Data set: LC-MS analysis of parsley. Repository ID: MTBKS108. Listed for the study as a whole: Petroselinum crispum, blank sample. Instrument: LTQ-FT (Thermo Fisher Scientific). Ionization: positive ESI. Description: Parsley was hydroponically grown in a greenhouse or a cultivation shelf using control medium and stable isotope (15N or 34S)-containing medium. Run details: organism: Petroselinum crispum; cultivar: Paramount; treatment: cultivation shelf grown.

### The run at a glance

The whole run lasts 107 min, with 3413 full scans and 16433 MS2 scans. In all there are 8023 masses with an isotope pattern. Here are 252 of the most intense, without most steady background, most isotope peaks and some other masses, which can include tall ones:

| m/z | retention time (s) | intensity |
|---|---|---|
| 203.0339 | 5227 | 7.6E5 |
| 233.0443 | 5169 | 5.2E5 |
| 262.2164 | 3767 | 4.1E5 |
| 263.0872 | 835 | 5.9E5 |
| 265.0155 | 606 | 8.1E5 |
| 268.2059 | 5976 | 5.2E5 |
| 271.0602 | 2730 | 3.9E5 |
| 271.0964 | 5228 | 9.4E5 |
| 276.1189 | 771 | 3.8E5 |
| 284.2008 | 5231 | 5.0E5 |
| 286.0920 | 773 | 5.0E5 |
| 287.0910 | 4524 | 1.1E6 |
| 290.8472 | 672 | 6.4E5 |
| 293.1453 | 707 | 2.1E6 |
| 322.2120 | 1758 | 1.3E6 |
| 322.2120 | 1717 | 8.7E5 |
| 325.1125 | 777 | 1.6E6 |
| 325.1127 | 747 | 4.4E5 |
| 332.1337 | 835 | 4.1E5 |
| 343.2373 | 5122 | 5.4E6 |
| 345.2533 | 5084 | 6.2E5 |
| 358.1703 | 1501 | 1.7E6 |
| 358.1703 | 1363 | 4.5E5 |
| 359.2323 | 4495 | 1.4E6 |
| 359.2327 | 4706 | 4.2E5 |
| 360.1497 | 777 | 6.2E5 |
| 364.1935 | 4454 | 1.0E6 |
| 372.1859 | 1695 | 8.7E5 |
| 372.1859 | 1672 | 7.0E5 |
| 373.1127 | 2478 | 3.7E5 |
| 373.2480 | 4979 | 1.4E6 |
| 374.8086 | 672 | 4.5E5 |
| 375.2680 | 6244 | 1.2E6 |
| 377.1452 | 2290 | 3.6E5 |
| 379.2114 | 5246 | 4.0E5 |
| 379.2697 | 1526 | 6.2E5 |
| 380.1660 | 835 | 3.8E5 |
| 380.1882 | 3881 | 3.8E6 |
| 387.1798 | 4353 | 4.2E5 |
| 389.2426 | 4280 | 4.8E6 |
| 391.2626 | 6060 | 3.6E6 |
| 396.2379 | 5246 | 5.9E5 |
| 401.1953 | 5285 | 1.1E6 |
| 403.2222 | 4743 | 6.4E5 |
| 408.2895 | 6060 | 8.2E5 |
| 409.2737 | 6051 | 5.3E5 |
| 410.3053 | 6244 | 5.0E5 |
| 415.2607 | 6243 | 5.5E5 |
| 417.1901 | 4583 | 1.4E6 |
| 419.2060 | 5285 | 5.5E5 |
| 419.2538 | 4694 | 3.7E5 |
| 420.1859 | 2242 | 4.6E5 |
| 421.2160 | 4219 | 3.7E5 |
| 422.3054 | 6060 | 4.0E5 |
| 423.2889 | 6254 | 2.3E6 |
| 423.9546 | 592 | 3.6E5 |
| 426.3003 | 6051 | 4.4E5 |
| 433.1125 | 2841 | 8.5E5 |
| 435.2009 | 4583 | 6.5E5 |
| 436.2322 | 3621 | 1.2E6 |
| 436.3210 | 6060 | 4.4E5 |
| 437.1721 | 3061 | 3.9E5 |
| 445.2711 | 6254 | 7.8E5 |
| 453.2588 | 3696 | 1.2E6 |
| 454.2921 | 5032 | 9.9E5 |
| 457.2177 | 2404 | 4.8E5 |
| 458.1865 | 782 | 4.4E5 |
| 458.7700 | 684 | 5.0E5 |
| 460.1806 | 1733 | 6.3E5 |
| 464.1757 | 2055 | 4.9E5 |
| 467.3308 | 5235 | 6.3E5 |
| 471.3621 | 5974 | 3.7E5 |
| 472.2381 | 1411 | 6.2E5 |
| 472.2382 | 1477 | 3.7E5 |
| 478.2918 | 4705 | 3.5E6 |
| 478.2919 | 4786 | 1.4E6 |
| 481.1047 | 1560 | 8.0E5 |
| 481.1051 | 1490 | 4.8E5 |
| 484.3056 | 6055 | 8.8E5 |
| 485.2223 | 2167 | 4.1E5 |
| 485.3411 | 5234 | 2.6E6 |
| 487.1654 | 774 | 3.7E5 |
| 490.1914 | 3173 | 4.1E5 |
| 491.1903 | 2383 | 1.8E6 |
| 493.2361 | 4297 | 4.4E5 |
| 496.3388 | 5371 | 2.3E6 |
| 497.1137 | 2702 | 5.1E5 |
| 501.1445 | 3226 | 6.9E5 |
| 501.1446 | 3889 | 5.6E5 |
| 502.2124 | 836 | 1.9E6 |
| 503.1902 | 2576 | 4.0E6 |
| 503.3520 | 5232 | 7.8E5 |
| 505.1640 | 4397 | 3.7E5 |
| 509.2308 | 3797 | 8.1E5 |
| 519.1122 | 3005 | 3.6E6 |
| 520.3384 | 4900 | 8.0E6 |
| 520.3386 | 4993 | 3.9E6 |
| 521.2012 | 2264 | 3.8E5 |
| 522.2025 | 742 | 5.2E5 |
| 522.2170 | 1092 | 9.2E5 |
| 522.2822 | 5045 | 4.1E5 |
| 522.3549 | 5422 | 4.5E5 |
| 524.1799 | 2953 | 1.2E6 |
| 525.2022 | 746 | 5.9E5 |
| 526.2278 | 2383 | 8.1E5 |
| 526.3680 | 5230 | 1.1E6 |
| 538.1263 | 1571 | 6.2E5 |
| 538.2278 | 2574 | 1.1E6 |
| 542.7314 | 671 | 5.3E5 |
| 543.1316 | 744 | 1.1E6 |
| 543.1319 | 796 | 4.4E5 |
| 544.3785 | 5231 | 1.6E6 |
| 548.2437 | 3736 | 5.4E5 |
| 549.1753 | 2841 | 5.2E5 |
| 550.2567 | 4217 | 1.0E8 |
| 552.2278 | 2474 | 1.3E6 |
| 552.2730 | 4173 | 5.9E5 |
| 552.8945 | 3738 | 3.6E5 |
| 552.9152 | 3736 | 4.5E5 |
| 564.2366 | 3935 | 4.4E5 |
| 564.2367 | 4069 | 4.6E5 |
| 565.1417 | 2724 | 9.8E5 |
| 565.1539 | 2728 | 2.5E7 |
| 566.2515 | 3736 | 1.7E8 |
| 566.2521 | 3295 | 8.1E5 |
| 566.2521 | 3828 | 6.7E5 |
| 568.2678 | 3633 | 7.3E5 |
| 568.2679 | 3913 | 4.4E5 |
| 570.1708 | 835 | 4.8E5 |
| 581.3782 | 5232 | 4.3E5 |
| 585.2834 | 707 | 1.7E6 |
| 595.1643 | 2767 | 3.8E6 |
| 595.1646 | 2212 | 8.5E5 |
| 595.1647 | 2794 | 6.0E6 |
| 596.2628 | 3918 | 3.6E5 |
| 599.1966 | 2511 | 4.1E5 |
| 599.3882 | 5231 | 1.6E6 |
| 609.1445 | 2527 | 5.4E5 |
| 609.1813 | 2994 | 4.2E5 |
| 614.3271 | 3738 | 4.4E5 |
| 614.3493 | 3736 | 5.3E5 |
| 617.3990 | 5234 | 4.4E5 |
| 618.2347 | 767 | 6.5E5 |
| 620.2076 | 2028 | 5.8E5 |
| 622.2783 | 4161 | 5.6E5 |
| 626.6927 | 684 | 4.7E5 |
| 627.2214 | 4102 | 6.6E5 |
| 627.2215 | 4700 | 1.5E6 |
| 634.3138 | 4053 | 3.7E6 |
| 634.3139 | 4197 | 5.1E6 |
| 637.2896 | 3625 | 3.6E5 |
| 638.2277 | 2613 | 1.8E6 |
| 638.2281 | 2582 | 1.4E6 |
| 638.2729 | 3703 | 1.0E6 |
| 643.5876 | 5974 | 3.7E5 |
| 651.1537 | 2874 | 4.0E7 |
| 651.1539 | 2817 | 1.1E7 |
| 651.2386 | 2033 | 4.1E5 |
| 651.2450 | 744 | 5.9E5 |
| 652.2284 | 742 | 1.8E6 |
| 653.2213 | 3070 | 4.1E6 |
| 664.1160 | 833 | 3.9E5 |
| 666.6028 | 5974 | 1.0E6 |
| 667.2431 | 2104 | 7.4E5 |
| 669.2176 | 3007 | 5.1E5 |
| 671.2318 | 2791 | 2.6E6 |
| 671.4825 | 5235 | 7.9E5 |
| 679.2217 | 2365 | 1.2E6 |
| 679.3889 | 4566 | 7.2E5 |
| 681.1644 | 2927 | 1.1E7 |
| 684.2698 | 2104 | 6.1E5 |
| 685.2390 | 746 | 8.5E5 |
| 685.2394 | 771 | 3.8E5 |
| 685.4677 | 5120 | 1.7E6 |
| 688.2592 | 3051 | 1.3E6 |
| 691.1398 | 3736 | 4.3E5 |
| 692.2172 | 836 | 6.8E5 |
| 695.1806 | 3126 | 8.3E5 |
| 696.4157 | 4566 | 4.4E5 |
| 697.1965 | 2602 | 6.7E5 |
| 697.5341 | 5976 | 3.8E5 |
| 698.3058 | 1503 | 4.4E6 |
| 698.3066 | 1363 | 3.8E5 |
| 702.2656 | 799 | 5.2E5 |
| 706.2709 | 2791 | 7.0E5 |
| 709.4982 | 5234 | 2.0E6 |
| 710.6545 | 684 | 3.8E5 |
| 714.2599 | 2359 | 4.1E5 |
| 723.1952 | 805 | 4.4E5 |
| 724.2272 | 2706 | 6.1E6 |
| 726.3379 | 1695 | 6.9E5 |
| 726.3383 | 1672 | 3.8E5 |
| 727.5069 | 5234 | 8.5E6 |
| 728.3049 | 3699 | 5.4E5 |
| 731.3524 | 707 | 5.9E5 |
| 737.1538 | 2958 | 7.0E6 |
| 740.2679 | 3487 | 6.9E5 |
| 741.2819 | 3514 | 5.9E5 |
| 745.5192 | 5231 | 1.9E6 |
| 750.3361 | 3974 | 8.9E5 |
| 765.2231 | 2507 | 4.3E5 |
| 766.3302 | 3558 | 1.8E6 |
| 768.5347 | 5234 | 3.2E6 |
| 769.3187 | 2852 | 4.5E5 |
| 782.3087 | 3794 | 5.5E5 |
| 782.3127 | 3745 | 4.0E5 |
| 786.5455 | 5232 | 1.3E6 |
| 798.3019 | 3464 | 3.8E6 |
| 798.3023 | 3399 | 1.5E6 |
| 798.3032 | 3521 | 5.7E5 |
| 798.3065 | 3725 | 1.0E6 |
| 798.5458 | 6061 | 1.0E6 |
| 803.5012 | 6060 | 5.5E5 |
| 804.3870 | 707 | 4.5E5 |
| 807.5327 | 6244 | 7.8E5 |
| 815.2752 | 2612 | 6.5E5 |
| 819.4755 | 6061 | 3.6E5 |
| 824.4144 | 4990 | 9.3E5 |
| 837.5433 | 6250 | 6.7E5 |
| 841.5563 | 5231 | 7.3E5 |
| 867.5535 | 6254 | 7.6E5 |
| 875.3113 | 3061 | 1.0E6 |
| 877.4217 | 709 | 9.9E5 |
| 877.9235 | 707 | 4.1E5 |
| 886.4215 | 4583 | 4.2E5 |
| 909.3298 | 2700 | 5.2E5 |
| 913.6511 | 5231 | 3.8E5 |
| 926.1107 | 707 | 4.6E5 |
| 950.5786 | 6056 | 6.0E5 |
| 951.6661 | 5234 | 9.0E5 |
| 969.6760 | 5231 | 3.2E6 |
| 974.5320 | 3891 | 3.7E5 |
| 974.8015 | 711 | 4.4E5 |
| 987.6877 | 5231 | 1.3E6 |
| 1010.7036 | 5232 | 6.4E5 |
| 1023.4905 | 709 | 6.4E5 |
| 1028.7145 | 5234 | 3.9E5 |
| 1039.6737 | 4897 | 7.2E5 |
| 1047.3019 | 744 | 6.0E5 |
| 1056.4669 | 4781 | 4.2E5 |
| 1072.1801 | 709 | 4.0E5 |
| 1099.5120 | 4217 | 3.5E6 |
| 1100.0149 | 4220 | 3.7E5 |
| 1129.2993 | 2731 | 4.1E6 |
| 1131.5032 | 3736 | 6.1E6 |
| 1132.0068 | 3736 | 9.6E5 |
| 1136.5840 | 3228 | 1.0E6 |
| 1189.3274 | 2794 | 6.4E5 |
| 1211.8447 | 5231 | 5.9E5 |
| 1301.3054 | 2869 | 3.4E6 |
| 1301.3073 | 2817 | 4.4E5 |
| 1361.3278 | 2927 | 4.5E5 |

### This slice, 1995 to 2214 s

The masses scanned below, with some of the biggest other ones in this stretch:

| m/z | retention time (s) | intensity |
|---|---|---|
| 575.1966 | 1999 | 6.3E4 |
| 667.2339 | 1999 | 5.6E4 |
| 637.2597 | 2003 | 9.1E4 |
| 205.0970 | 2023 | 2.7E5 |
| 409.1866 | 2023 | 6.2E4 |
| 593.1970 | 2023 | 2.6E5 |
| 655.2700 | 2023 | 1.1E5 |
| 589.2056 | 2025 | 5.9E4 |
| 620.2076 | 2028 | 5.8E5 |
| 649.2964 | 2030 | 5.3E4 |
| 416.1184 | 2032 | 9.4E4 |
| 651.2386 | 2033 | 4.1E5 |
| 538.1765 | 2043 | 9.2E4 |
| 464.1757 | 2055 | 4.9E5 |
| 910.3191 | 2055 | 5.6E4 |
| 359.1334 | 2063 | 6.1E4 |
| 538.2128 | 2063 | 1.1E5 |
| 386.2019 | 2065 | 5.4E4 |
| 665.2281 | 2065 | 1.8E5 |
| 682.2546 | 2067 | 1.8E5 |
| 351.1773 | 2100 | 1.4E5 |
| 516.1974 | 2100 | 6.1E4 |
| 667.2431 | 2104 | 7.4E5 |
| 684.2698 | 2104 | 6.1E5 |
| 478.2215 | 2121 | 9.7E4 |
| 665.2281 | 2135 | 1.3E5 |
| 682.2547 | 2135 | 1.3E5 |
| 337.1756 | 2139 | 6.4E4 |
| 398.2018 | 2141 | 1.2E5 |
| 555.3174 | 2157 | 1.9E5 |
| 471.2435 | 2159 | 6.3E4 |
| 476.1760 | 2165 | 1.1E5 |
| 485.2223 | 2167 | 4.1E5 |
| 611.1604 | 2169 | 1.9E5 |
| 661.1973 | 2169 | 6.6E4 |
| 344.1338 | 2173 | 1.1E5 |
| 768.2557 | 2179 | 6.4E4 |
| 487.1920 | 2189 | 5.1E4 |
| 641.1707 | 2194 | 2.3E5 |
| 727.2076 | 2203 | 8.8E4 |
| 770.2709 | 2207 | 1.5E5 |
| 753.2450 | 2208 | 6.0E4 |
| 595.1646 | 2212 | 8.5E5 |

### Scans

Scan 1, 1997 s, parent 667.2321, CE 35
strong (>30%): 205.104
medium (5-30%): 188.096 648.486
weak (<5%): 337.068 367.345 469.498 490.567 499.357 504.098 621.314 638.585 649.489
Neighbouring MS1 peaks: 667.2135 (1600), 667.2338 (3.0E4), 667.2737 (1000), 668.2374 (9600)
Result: Tentative formulas, best first: C26H45N4O10P2S+ 0.23. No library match.

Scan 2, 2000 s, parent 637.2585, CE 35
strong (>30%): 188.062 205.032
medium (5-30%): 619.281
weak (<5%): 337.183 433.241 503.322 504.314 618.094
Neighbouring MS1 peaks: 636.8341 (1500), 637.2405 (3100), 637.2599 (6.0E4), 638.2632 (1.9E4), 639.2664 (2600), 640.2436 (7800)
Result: Tentative formulas, best first: C26H45N4O10S2+ 0.13. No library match.

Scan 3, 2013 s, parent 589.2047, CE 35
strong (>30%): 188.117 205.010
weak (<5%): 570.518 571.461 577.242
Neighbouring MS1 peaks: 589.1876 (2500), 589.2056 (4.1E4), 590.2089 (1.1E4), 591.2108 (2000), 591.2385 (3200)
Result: Tentative formulas, best first: C31H34NaO10+ 0.43. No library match.

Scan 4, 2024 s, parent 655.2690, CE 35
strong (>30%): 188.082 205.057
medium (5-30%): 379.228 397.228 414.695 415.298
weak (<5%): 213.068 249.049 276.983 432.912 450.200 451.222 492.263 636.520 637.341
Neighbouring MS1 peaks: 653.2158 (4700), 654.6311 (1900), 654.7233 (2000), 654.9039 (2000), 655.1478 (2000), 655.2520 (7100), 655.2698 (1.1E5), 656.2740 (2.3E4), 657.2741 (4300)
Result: Formula: undetermined. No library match.

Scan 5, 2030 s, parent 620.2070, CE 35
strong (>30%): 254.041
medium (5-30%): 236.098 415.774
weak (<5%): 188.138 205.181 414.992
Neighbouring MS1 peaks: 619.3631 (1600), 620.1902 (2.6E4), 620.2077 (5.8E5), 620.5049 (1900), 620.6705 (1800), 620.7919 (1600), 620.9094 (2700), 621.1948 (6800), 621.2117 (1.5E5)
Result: Best formula C27H28F3N7O7 as [M+H]+; not identified further.
Assigned peaks: 236.098 = C6H14N5O5+

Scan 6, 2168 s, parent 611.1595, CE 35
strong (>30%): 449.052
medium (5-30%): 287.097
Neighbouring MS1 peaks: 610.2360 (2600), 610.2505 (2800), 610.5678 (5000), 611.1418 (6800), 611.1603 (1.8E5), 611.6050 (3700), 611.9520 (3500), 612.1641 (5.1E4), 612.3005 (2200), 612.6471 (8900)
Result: Ion formula probably C27H31O16+. This scan alone may not settle the call.

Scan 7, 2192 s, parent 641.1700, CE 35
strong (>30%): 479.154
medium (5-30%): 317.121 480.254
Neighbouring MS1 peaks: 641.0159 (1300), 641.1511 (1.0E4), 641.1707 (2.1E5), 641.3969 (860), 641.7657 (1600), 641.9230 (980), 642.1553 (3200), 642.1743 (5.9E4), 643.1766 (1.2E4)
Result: Ion formula probably C28H33O17+. This scan alone may not settle the call.
Assigned peaks: 479.154 = C23H27O11+
Chance of each structure for C28H33O17 [M]+: Petunidin 3,5-O-diglucoside, COc1cc(-c2[o+]c3cc(O)cc(OC4OC(CO)C(O)C(O)C4O)c3cc2OC2OC(CO)C(O)C(O)C2O)cc(O)c1O: 0.18 | COc1cc(-c2[o+]c3cc(OC4OC(CO)C(O)C(O)C4O)cc(O)c3cc2OC2OC(CO)C(O)C(O)C2O)cc(O)c1O: 0.03 | not listed: 0.79

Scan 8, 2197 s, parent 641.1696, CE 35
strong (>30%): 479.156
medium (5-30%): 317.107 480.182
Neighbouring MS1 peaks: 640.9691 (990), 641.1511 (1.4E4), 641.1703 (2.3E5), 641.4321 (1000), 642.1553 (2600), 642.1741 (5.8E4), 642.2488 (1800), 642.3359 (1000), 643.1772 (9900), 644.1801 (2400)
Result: Ion formula probably C28H33O17+. This scan alone may not settle the call.
Assigned peaks: 317.107 = C10H21O11+ | 479.156 = C23H27O11+
Chance of each structure for C28H33O17 [M]+: Petunidin 3,5-O-diglucoside, COc1cc(-c2[o+]c3cc(O)cc(OC4OC(CO)C(O)C(O)C4O)c3cc2OC2OC(CO)C(O)C(O)C2O)cc(O)c1O: 0.11 | not listed: 0.89

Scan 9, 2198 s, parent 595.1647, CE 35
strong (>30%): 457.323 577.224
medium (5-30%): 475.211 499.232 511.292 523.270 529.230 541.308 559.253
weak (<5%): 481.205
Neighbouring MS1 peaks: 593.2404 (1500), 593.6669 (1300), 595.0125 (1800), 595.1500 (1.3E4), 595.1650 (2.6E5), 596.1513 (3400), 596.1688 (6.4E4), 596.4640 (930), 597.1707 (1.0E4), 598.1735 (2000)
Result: Ion formula probably C27H31O15+. This scan alone may not settle the call. Some main peaks are unassigned, so the spectrum may be mixed.

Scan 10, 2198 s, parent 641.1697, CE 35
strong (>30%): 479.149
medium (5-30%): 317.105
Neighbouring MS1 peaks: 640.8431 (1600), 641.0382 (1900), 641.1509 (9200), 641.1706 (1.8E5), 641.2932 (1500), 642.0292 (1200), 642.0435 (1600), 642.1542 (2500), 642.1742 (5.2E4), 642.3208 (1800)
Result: Ion formula probably C28H33O17+. This scan alone may not settle the call. Some main peaks are unassigned, so the spectrum may be mixed.

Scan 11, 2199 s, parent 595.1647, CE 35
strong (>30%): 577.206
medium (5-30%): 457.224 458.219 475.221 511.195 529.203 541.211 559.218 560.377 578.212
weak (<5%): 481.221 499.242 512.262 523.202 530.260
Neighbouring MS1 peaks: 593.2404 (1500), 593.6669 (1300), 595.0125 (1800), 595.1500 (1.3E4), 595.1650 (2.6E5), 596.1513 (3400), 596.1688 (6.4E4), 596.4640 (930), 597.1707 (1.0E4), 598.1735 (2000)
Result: Ion formula probably C27H31O15+. This scan alone may not settle the call. Some main peaks are unassigned, so the spectrum may be mixed.

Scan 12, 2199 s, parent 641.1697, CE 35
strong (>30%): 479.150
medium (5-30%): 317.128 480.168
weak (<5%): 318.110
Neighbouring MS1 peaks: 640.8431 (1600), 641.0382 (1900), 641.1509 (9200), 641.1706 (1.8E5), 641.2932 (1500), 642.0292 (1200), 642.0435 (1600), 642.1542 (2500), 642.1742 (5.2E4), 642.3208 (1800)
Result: Composition C28H33O17+; not identified further. This scan alone may not settle the call.

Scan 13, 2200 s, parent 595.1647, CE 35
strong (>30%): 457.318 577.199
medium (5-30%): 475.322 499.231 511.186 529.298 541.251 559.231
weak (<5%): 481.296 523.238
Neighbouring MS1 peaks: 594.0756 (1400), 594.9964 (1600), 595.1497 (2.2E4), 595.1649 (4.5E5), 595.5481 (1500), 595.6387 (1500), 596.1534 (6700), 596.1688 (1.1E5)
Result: Ion formula probably C27H31O15+. Some main peaks are unassigned, so the spectrum may be mixed.

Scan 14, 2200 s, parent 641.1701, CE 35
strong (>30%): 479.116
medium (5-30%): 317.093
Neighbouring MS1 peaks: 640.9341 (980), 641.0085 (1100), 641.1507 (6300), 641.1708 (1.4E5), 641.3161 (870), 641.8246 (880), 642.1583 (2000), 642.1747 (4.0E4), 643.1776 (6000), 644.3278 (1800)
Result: Ion formula probably C28H33O17+.
Assigned peaks: 479.116 = C22H23O12+
Chance of each structure for C28H33O17 [M]+: Petunidin 3,5-O-diglucoside, COc1cc(-c2[o+]c3cc(O)cc(OC4OC(CO)C(O)C(O)C4O)c3cc2OC2OC(CO)C(O)C(O)C2O)cc(O)c1O: 0.15 | not listed: 0.85

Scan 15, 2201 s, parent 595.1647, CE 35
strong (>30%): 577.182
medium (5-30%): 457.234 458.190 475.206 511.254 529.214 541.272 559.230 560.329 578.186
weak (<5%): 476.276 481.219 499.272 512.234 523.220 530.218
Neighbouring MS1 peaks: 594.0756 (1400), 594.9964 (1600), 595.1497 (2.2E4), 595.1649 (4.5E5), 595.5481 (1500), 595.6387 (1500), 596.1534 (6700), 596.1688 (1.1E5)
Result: Ion formula probably C27H31O15+. This scan alone may not settle the call. Some main peaks are unassigned, so the spectrum may be mixed.

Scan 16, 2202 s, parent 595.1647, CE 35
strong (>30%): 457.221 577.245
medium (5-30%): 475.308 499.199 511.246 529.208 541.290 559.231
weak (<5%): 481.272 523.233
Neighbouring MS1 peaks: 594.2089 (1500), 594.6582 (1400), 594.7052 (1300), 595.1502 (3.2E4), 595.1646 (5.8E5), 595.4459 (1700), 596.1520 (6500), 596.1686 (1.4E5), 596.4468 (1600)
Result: Ion formula probably C27H31O15+. This scan alone may not settle the call. Some main peaks are unassigned, so the spectrum may be mixed.

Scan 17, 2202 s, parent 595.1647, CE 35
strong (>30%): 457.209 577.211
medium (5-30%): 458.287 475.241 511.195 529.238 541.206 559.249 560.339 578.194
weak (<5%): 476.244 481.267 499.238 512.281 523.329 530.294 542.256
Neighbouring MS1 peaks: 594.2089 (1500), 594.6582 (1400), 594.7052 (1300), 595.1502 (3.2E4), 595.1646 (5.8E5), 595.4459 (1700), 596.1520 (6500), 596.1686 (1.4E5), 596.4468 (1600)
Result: Ion formula probably C27H31O15+. This scan alone may not settle the call. Some main peaks are unassigned, so the spectrum may be mixed.

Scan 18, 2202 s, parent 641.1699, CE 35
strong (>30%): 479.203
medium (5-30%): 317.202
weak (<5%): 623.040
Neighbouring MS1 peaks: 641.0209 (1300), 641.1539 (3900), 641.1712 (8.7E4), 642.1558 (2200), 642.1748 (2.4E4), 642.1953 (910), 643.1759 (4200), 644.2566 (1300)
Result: Ion formula probably C28H33O17+. This scan alone may not settle the call. Some main peaks are unassigned, so the spectrum may be mixed.

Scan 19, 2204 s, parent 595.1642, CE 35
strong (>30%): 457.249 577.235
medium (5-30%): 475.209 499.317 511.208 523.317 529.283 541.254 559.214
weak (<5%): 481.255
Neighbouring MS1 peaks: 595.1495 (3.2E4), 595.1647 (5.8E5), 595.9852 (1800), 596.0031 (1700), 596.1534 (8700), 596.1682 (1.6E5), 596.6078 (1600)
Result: Ion formula probably C27H31O15+. Some main peaks are unassigned, so the spectrum may be mixed.

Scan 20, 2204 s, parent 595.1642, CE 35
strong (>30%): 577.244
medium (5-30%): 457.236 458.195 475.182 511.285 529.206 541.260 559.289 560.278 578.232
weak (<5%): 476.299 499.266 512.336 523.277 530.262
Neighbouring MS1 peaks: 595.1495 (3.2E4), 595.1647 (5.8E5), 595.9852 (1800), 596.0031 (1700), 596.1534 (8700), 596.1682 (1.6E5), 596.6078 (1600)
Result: Ion formula probably C27H31O15+. This scan alone may not settle the call. Some main peaks are unassigned, so the spectrum may be mixed.

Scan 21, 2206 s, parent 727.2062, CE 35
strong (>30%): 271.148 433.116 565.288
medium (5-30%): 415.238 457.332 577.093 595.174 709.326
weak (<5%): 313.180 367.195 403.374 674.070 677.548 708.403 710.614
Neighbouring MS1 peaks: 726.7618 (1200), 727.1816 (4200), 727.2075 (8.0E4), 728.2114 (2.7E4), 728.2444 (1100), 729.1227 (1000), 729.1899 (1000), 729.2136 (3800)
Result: Ion formula probably C32H39O19+.

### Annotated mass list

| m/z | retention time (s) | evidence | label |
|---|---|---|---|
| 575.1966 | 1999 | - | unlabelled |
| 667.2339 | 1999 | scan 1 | unlabelled |
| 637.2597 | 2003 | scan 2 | unlabelled |
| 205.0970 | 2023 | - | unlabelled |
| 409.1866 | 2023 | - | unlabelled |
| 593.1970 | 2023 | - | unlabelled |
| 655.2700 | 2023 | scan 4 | unlabelled |
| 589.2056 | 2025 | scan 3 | unlabelled |
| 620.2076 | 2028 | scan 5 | probably C27H28F3N7O7 [M+H]+ |
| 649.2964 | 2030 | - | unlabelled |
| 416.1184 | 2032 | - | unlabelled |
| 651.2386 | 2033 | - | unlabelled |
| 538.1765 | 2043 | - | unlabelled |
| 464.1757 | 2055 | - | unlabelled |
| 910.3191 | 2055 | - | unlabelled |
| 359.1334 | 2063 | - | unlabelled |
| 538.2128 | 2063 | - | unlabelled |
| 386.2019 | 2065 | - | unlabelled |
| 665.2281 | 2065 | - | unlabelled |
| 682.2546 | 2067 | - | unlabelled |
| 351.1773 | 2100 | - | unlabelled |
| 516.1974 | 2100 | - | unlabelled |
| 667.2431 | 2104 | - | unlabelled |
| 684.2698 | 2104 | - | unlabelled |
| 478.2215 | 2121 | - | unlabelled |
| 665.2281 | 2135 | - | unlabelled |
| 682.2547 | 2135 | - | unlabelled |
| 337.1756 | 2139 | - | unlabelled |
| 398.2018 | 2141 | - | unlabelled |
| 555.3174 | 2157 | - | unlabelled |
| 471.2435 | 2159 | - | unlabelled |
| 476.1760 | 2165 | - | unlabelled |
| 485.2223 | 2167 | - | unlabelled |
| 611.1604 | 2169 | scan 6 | tentatively C27H31O16+ |
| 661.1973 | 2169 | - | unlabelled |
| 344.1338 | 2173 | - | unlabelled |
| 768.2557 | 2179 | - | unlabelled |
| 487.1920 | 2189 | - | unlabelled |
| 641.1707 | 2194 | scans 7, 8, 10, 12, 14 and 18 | tentatively C28H33O17+ |
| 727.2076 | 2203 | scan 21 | tentatively C32H39O19+ |
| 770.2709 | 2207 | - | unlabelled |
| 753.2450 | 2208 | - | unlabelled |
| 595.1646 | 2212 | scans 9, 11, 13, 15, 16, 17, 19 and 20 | tentatively C27H31O15+ (the spectrum may be mixed) |